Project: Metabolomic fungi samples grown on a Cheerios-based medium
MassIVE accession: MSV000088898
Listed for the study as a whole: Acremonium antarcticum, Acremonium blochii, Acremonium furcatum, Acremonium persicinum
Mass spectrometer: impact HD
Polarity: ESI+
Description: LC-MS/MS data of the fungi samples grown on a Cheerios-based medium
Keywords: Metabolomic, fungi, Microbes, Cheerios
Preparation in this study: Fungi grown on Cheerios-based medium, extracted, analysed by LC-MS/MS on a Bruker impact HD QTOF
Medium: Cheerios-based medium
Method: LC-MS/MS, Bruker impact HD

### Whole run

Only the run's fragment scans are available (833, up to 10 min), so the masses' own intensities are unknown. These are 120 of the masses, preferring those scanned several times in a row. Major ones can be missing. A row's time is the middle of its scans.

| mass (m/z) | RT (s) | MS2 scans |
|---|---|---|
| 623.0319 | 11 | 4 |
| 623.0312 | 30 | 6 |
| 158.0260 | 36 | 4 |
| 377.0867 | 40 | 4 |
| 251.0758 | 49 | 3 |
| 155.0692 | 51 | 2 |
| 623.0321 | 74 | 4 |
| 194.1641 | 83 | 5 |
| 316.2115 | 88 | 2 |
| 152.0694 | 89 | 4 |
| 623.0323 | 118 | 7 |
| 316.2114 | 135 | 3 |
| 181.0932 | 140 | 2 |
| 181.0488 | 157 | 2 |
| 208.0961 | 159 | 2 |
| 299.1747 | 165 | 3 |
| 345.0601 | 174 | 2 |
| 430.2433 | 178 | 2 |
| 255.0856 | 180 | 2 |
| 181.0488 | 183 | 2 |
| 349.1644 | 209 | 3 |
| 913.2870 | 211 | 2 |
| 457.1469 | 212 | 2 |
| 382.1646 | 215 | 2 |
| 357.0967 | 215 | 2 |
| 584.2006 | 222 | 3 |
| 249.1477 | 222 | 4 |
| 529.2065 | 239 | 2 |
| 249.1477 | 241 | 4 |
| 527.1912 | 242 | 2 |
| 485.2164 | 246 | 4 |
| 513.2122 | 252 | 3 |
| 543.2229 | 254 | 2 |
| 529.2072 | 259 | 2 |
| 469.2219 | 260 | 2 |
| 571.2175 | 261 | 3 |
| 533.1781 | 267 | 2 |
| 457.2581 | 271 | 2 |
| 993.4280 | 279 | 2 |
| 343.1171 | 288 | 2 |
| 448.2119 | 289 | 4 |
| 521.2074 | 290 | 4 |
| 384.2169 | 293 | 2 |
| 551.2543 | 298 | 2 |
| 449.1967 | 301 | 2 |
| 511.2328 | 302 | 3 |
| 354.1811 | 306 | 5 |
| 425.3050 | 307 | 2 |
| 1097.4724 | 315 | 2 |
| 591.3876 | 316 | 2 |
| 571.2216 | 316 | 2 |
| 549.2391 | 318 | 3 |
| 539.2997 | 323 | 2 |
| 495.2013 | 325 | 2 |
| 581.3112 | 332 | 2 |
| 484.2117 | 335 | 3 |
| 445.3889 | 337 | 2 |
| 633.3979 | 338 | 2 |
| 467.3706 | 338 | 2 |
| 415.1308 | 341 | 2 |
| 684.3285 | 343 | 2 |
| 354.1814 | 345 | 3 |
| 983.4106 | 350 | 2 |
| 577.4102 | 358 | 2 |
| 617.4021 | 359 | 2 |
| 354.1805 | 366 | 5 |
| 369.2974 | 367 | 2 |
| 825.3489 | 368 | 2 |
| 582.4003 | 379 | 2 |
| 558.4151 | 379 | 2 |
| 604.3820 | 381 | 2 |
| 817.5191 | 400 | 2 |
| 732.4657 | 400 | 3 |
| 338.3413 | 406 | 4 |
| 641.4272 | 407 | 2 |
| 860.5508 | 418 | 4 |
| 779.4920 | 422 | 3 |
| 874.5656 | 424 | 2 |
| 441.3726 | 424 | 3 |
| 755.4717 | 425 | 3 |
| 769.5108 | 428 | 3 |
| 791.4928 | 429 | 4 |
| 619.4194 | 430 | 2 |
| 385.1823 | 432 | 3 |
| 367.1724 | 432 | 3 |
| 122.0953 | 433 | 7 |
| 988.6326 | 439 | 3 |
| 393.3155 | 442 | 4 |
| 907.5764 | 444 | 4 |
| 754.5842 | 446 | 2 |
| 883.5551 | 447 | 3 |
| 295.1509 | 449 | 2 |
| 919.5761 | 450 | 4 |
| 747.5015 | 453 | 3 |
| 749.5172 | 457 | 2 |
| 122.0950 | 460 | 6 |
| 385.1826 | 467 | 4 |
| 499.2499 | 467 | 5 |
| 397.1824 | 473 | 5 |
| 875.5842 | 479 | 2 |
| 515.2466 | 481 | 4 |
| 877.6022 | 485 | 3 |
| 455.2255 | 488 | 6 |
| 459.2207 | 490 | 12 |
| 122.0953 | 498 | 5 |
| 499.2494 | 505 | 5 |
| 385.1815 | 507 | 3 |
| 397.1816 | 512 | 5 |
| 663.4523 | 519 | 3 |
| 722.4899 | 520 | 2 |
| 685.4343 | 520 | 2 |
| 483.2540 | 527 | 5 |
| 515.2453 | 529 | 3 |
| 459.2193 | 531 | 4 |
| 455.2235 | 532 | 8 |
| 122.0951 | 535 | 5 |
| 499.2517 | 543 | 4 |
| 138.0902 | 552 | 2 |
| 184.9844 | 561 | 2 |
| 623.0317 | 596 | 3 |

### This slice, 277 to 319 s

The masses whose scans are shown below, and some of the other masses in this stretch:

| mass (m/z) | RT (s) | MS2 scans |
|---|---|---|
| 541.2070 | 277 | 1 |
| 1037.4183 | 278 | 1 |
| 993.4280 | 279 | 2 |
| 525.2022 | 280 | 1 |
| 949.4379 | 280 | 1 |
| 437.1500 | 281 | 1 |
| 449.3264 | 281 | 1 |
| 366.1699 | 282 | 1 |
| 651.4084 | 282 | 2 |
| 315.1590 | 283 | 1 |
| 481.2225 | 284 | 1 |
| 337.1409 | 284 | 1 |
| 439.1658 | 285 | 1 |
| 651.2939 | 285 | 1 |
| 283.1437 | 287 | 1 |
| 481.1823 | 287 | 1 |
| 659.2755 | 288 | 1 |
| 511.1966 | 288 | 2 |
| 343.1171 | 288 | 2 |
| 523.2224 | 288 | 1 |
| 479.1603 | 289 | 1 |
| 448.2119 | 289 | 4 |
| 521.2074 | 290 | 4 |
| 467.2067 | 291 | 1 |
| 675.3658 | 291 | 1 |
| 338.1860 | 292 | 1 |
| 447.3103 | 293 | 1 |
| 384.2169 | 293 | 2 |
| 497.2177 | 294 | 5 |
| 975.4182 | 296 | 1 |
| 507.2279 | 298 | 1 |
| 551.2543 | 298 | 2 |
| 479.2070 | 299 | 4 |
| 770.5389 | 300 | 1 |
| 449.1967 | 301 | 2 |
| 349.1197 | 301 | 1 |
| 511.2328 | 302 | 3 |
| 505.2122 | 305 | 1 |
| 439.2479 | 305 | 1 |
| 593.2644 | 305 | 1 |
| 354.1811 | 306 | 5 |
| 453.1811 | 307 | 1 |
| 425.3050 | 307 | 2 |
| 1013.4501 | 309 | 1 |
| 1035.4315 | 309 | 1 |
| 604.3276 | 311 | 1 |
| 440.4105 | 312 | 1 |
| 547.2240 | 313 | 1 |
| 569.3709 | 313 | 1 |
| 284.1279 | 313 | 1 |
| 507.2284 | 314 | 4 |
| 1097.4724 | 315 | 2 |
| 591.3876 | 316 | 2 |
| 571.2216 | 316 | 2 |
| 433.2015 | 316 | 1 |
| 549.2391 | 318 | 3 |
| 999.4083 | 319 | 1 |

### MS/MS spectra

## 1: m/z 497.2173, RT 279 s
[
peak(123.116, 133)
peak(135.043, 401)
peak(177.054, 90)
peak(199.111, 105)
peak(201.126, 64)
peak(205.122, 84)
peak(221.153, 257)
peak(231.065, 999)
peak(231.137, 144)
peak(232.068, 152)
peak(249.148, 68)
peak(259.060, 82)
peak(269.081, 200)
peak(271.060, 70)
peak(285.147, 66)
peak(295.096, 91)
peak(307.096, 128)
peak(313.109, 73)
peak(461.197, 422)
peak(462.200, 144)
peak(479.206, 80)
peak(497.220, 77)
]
Low-mass fragments fit 123.116 C9H15+.

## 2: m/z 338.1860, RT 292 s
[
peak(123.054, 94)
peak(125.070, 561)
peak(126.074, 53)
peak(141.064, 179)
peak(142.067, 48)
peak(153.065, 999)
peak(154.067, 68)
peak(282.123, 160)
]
Likely formula C20H23N3O2 ([M+H]+, ion C20H24N3O2+). Confidence 0.78.
Peak assignments: m/z 282.123 C16H16N3O2+ loss of C4H8; m/z 153.065 C7H9N2O2+ loss of C13H15N; m/z 141.064 C6H9N2O2+ loss of C14H15N; m/z 125.070 C6H9N2O+; m/z 123.054 C6H7N2O+
Ranked candidates for C20H23N3O2 [M+H]+: Astepyrazinol A, COc1nc(C)c(=O)[nH]c1Cc1c[nH]c2c(CC=C(C)C)cccc12 0.50; none of these 0.50

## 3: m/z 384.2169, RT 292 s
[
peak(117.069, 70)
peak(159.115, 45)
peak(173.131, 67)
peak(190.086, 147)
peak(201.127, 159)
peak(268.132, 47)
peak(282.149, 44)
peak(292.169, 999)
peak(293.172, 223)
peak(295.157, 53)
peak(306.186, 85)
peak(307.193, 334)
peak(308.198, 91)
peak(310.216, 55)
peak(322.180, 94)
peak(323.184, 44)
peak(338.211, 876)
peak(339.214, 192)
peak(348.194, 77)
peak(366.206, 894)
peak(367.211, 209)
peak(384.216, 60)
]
Best ion formula, uncertain: C23H30NO4+.

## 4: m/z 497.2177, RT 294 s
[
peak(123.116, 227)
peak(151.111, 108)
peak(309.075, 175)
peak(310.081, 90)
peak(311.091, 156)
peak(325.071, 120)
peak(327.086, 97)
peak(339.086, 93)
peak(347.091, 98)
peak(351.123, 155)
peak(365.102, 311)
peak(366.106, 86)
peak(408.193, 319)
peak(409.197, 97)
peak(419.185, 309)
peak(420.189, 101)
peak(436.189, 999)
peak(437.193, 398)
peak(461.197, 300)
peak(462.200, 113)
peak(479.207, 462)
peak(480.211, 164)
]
Low-mass fragments fit 151.111 C10H15O+, 123.116 C9H15+. Tentative formulas, best first: C24H34N4NaO4S+, score 0.10; C28H34ClN2O4+, score 0.09.

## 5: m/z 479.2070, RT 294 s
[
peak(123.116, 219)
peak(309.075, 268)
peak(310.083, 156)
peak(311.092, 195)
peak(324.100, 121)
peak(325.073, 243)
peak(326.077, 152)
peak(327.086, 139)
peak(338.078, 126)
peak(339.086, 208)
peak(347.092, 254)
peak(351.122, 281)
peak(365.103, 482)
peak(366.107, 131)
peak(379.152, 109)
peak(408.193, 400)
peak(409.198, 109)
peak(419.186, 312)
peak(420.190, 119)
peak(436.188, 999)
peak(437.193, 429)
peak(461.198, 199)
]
Low-mass fragments fit 123.116 C9H15+. Tentative formulas, best first: C29H27N4O3+, score 0.16.

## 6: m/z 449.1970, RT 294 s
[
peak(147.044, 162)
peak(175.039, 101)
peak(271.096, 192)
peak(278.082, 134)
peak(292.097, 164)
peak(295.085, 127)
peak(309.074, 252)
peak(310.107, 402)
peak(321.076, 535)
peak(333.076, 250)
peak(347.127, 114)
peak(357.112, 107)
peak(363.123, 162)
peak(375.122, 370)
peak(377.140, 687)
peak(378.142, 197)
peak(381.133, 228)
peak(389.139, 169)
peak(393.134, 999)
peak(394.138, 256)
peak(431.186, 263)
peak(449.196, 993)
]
Losses from the precursor: H2O to 431.186, C4H8 to 393.134, C5H8 to 381.133. Tentative formulas, best first: C25H26FN4O3+, score 0.12.

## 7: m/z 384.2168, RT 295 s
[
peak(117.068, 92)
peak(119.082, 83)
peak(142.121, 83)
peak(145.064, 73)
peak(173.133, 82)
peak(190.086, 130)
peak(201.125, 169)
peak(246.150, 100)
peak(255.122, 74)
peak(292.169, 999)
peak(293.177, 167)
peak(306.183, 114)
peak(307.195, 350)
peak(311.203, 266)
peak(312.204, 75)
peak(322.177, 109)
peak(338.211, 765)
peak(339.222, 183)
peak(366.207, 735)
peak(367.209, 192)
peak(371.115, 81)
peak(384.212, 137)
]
Best ion formula, uncertain: C23H30NO4+.

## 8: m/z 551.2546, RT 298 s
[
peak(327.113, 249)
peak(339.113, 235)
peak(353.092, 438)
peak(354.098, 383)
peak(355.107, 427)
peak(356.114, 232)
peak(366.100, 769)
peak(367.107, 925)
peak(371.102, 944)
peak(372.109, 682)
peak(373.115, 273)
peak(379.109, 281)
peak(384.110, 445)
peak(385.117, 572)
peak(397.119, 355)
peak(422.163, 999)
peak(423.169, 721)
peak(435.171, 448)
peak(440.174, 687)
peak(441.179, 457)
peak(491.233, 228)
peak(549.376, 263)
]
Likely formula C34H34N2O5 ([M+H]+, ion C34H35N2O5+). Confidence 0.95.
Peak assignments: m/z 440.174 C32H24O2+•; m/z 435.171 C33H23O+; m/z 422.163 C32H22O+•; m/z 385.117 C23H17N2O4+ loss of C11H18O; m/z 367.107 C23H15N2O3+ loss of C11H20O2; m/z 356.114 C22H16N2O3+•; m/z 355.107 C22H15N2O3+ loss of C12H20O2; m/z 354.098 C22H14N2O3+•; m/z 327.113 C26H15+

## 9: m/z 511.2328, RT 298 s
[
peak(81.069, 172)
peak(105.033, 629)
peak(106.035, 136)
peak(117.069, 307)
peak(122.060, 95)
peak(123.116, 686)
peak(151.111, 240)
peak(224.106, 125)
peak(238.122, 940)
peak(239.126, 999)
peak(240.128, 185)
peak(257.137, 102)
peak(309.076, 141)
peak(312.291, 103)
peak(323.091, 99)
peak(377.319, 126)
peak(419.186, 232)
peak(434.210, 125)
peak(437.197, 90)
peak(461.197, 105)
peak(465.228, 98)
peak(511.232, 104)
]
Low-mass fragments fit 151.111 C10H15O+, 123.116 C9H15+, 117.069 C9H9+, 81.069 C6H9+.

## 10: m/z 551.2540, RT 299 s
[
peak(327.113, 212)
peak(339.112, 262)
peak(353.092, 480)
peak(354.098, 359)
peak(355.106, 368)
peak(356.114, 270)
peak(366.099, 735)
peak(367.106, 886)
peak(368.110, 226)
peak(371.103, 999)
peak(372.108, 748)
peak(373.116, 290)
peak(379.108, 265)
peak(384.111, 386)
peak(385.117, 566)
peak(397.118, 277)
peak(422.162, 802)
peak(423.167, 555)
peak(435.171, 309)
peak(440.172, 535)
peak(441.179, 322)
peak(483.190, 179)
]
Likely formula C34H34N2O5 ([M+H]+, ion C34H35N2O5+). Confidence 0.95.
Peak assignments: m/z 440.172 C32H24O2+•; m/z 435.171 C33H23O+; m/z 423.167 C27H23N2O3+ loss of C7H12O2; m/z 422.162 C32H22O+•; m/z 385.117 C23H17N2O4+ loss of C11H18O; m/z 373.116 C22H17N2O4+ loss of C12H18O; m/z 372.108 C22H16N2O4+•; m/z 367.106 C23H15N2O3+ loss of C11H20O2; m/z 356.114 C22H16N2O3+•; m/z 355.106 C22H15N2O3+ loss of C12H20O2; m/z 354.098 C22H14N2O3+•; m/z 339.112 C22H15N2O2+; m/z 327.113 C26H15+

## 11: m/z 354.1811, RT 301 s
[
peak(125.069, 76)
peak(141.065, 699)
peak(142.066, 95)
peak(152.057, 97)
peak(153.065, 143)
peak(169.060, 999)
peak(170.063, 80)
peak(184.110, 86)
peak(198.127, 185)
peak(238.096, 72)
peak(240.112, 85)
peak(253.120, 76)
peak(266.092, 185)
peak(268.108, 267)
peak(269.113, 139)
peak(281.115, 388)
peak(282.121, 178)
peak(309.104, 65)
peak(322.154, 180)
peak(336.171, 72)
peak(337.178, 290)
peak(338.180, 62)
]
Probably not a sample metabolite as such: calcium adduct ion, CaC16H30N2O4+. Confidence 0.52.

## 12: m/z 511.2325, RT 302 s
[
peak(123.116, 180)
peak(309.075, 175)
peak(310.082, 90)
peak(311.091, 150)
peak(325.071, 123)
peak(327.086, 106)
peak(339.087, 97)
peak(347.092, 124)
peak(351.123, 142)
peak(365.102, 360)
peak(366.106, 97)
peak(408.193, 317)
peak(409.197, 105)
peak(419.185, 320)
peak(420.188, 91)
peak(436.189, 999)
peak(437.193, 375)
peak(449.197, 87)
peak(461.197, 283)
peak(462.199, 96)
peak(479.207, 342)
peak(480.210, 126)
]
Low-mass fragments fit 123.116 C9H15+.

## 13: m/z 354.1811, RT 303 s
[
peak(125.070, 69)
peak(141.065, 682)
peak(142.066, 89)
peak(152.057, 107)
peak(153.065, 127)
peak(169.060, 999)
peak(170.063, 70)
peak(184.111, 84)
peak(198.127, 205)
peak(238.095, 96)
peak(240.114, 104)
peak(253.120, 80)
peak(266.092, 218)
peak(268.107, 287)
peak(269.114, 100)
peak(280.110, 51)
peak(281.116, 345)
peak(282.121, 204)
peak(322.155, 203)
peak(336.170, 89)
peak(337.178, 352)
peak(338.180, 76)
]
Probably not a sample metabolite as such: calcium adduct ion, CaC16H30N2O4+. Confidence 0.52.

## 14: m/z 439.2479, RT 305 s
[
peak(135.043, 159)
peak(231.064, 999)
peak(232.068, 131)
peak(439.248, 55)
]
Best ion formula, uncertain: C27H35O5+. Confidence 0.90.
Peak assignments: m/z 439.248 C27H35O5+ (precursor); m/z 231.064 C13H11O4+; m/z 135.043 C8H7O2+

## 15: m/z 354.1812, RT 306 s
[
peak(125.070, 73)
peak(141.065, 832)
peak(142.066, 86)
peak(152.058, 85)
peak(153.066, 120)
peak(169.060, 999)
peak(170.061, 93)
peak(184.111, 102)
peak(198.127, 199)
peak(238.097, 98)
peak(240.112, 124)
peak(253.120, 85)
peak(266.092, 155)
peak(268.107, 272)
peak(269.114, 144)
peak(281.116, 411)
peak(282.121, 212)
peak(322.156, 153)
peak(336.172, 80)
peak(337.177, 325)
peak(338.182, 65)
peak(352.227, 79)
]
Probably not a sample metabolite as such: calcium adduct ion, CaC16H30N2O4+. Confidence 0.52.

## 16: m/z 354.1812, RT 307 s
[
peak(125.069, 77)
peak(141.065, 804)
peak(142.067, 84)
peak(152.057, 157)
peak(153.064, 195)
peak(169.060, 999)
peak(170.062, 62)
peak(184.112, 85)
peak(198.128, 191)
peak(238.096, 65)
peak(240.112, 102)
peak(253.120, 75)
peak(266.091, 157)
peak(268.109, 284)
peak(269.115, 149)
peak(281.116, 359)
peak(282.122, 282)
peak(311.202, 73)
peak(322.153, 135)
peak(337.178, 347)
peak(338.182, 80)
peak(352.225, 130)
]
Probably not a sample metabolite as such: calcium adduct ion, CaC16H30N2O4+. Confidence 0.52.

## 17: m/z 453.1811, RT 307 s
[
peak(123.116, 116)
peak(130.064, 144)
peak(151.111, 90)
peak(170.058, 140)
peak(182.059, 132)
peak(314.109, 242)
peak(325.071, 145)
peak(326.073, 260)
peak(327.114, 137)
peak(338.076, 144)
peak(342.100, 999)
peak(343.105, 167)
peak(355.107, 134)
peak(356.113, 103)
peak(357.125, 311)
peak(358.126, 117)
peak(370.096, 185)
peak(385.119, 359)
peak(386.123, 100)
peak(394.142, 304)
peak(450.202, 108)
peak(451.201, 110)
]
Low-mass fragments fit 151.111 C10H15O+, 130.064 C9H8N+, 123.116 C9H15+.

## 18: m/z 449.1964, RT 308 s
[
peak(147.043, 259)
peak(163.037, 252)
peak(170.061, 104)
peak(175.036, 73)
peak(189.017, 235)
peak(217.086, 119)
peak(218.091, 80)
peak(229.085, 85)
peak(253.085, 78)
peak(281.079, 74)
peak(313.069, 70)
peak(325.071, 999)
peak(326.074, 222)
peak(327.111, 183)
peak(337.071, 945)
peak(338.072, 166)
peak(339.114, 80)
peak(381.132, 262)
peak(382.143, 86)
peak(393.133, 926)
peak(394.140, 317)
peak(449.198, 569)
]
Losses from the precursor: C4H8 to 393.133, C5H8 to 381.132.

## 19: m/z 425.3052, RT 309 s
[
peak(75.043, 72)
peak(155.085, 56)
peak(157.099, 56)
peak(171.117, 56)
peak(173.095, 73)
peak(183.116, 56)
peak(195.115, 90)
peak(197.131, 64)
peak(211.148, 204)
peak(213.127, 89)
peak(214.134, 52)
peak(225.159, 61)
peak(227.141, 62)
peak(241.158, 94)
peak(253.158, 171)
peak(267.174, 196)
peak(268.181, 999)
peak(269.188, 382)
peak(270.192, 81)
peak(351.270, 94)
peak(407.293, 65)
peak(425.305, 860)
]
Low-mass fragments fit 157.099 C12H13+, 155.085 C12H11+, 75.043 C3H7O2+.

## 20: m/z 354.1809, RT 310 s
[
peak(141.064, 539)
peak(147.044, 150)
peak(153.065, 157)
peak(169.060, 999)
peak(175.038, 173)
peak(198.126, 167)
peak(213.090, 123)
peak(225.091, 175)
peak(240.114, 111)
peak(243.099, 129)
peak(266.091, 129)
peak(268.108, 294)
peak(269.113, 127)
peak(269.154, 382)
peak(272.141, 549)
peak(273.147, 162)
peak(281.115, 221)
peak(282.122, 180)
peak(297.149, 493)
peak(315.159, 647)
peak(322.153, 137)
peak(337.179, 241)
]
Losses from the precursor: CH4O to 322.153. Low-mass fragments fit 141.064 C6H9N2O2+.

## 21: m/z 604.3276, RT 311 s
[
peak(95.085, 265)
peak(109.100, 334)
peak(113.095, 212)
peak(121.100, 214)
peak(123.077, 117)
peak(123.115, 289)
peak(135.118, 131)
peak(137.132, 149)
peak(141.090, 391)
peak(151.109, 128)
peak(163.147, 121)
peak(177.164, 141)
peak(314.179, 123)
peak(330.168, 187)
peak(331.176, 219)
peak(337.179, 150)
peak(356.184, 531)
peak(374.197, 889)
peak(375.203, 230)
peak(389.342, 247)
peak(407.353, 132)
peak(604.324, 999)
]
Low-mass fragments fit 163.147 C12H19+, 137.132 C10H17+, 121.100 C9H13+, 109.100 C8H13+, 95.085 C7H11+.

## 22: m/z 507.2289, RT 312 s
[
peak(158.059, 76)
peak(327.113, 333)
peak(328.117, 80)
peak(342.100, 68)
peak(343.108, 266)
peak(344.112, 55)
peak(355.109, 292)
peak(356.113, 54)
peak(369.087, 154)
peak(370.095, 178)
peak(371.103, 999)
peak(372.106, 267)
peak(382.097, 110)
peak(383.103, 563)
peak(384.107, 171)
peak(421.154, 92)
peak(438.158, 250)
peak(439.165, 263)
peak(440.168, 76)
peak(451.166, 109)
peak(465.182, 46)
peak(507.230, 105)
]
Likely formula C32H30N2O4 ([M+H]+, ion C32H31N2O4+).

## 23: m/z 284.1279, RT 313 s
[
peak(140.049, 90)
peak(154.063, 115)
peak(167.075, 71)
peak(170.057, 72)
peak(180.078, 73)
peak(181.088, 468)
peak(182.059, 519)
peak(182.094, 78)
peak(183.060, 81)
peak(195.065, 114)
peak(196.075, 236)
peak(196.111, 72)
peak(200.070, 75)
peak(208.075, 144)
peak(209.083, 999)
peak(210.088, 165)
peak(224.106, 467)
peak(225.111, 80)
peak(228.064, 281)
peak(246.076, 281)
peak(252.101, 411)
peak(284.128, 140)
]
Composition C17H18NO3+; not identified further. Confidence 1.00.
Peak assignments: m/z 284.128 C17H18NO3+ (precursor); m/z 252.101 C16H14NO2+ loss of CH4O; m/z 228.064 C13H10NO3+ loss of C4H8; m/z 224.106 C15H14NO+ loss of C2H4O2; m/z 209.083 C14H11NO+•; m/z 208.075 C14H10NO+ loss of C3H8O2; m/z 196.111 C14H14N+ loss of C3H4O3; m/z 196.075 C13H10NO+ loss of C4H8O2; m/z 195.065 C13H9NO+•; m/z 182.094 C13H12N+ loss of C4H6O3; m/z 182.059 C12H8NO+ loss of C5H10O2; m/z 181.088 C13H11N+•; m/z 180.078 C13H10N+ loss of C4H8O3; m/z 154.063 C11H8N+ loss of C6H10O3; m/z 140.049 C10H6N+ loss of C7H12O3

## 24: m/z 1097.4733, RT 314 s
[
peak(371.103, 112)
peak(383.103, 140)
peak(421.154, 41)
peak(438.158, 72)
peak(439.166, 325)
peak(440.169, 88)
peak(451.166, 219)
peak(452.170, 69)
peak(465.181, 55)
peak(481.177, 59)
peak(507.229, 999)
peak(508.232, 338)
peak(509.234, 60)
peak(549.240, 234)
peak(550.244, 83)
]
Best ion formula, uncertain: C68H65N4O10+. Another ion of the same compound would help confirm this. Confidence 0.70.
Peak assignments: m/z 438.158 C30H20N3O+

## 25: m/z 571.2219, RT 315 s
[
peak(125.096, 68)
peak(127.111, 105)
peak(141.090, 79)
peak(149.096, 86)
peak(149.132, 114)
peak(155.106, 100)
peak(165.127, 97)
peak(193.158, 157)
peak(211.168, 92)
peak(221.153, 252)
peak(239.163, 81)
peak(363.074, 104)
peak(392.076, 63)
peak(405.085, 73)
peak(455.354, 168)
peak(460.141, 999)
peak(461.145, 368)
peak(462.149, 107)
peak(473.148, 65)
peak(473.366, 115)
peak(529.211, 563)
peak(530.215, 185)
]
Best ion formula, uncertain: C34H32N2NaO5+. A better scan would help confirm this. Confidence 0.73.
Peak assignments: m/z 529.211 C34H29N2O4+; m/z 405.085 C25H13N2O4+ loss of C9H19NaO; m/z 239.163 C14H23O3+; m/z 193.158 C13H21O+; m/z 155.106 C9H15O2+; m/z 149.096 C10H13O+; m/z 141.090 C8H13O2+; m/z 127.111 C8H15O+; m/z 125.096 C8H13O+
Ranked candidates for C34H32N2O5 [M+Na]+: C=CC(C)(C)n1cc(C2=C(O)C(=O)C(c3c(CC=C(C)C)[nH]c4ccccc34)=C(OC(C)=O)C2=O)c2ccccc21 0.10; Asterriquinone SU-5500, CC(=O)OC1=C(c2c(CC=C(C)C)[nH]c3ccccc23)C(=O)C(O)=C(c2c(CC=C(C)C)[nH]c3ccccc23)C1=O 0.03; ARQ monoacetate, C=CC(C)(C)n1cc(C2=C(O)C(=O)C(c3cn(C(C)(C)C=C)c4ccccc34)=C(OC(C)=O)C2=O)c2ccccc21 0.03; none of these 0.84

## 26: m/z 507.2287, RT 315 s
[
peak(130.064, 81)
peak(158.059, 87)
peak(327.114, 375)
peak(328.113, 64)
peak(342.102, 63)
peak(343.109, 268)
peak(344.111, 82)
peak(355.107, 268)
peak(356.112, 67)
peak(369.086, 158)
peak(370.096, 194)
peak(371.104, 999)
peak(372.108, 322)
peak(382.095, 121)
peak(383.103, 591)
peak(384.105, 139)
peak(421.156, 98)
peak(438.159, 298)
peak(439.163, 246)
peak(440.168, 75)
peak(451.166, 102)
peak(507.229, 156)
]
Likely formula C32H30N2O4 ([M+H]+, ion C32H31N2O4+).

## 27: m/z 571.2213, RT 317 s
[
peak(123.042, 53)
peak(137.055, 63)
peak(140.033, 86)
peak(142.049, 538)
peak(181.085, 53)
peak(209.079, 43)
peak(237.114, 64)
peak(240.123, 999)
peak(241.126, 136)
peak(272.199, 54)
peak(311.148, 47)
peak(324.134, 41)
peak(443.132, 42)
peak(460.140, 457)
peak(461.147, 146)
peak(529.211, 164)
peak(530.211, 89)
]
Best ion formula, uncertain: C34H32N2NaO5+. A better scan would help confirm this. Confidence 0.71.
Peak assignments: m/z 529.211 C34H29N2O4+; m/z 443.132 C27H20N2NaO3+ loss of C7H12O2; m/z 311.148 C20H20N2Na+; m/z 240.123 C15H16N2O+•; m/z 209.079 C11H13O4+; m/z 181.085 C10H13O3+; m/z 142.049 C6H8NO3+; m/z 140.033 C6H6NO3+; m/z 137.055 C3H9N2O4+; m/z 123.042 C7H7O2+
Ranked candidates for C34H32N2O5 [M+Na]+: C=CC(C)(C)n1cc(C2=C(O)C(=O)C(c3c(CC=C(C)C)[nH]c4ccccc34)=C(OC(C)=O)C2=O)c2ccccc21 0.10; Asterriquinone SU-5500, CC(=O)OC1=C(c2c(CC=C(C)C)[nH]c3ccccc23)C(=O)C(O)=C(c2c(CC=C(C)C)[nH]c3ccccc23)C1=O 0.03; ARQ monoacetate, C=CC(C)(C)n1cc(C2=C(O)C(=O)C(c3cn(C(C)(C)C=C)c4ccccc34)=C(OC(C)=O)C2=O)c2ccccc21 0.03; none of these 0.84

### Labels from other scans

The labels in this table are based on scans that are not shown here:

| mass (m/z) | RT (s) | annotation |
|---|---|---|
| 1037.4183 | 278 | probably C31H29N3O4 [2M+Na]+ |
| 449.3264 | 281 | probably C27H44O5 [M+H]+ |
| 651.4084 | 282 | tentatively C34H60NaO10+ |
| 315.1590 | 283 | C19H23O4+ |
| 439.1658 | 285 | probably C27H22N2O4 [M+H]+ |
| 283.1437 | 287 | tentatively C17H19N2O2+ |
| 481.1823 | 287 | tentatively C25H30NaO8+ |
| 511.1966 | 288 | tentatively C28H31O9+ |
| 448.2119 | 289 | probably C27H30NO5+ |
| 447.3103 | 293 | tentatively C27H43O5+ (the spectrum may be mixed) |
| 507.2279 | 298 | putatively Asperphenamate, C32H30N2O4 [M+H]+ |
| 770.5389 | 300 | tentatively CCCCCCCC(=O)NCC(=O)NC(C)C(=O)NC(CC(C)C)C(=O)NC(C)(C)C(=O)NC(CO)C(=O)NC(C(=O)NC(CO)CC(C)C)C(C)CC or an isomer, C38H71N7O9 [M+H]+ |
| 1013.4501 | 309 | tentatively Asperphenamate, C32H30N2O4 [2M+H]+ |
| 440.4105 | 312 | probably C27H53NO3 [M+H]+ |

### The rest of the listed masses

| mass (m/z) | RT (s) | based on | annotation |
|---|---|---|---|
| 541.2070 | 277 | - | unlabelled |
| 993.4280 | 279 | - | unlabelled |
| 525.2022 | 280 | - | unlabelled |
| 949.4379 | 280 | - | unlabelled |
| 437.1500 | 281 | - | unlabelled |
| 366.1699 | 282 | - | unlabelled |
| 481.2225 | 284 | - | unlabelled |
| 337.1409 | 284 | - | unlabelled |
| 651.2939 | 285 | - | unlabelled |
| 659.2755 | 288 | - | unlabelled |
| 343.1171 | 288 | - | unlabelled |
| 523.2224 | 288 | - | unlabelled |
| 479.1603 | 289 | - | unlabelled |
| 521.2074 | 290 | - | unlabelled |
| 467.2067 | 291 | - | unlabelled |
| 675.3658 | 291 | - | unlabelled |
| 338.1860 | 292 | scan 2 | probably C20H23N3O2 [M+H]+ |
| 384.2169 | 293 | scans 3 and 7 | tentatively C23H30NO4+ |
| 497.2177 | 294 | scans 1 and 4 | unlabelled |
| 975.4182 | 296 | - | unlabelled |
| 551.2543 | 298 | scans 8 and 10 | probably C34H34N2O5 [M+H]+ |
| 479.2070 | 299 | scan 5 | unlabelled |
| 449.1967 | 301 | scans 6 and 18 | unlabelled |
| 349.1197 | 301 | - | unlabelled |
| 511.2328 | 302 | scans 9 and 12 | unlabelled |
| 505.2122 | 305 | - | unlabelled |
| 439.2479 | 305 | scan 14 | tentatively C27H35O5+ |
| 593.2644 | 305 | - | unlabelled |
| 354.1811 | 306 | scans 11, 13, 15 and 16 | probably a calcium adduct ion |
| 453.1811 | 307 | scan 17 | unlabelled |
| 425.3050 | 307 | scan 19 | unlabelled |
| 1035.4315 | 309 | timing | probably [2M+Na]+ of the molecule that gives 1013.4501 (tentatively Asperphenamate) |
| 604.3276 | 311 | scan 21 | unlabelled |
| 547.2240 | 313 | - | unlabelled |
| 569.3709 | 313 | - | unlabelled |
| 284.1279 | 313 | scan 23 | C17H18NO3+ |
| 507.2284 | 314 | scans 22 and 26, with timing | probably [M+H]+ of the molecule that gives 1013.4501 (tentatively Asperphenamate) |
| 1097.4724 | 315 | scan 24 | tentatively C68H65N4O10+ |
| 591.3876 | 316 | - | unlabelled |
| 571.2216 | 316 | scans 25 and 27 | tentatively C34H32N2NaO5+ |
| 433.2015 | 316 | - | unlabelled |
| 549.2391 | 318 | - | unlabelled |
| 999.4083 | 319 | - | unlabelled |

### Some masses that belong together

- At 309 s, 3 masses probably come from one molecule, tentatively Asperphenamate (C32H30N2O4): 1013.4501 [2M+H]+, 507.2284 [M+H]+ and 1035.4315 [2M+Na]+.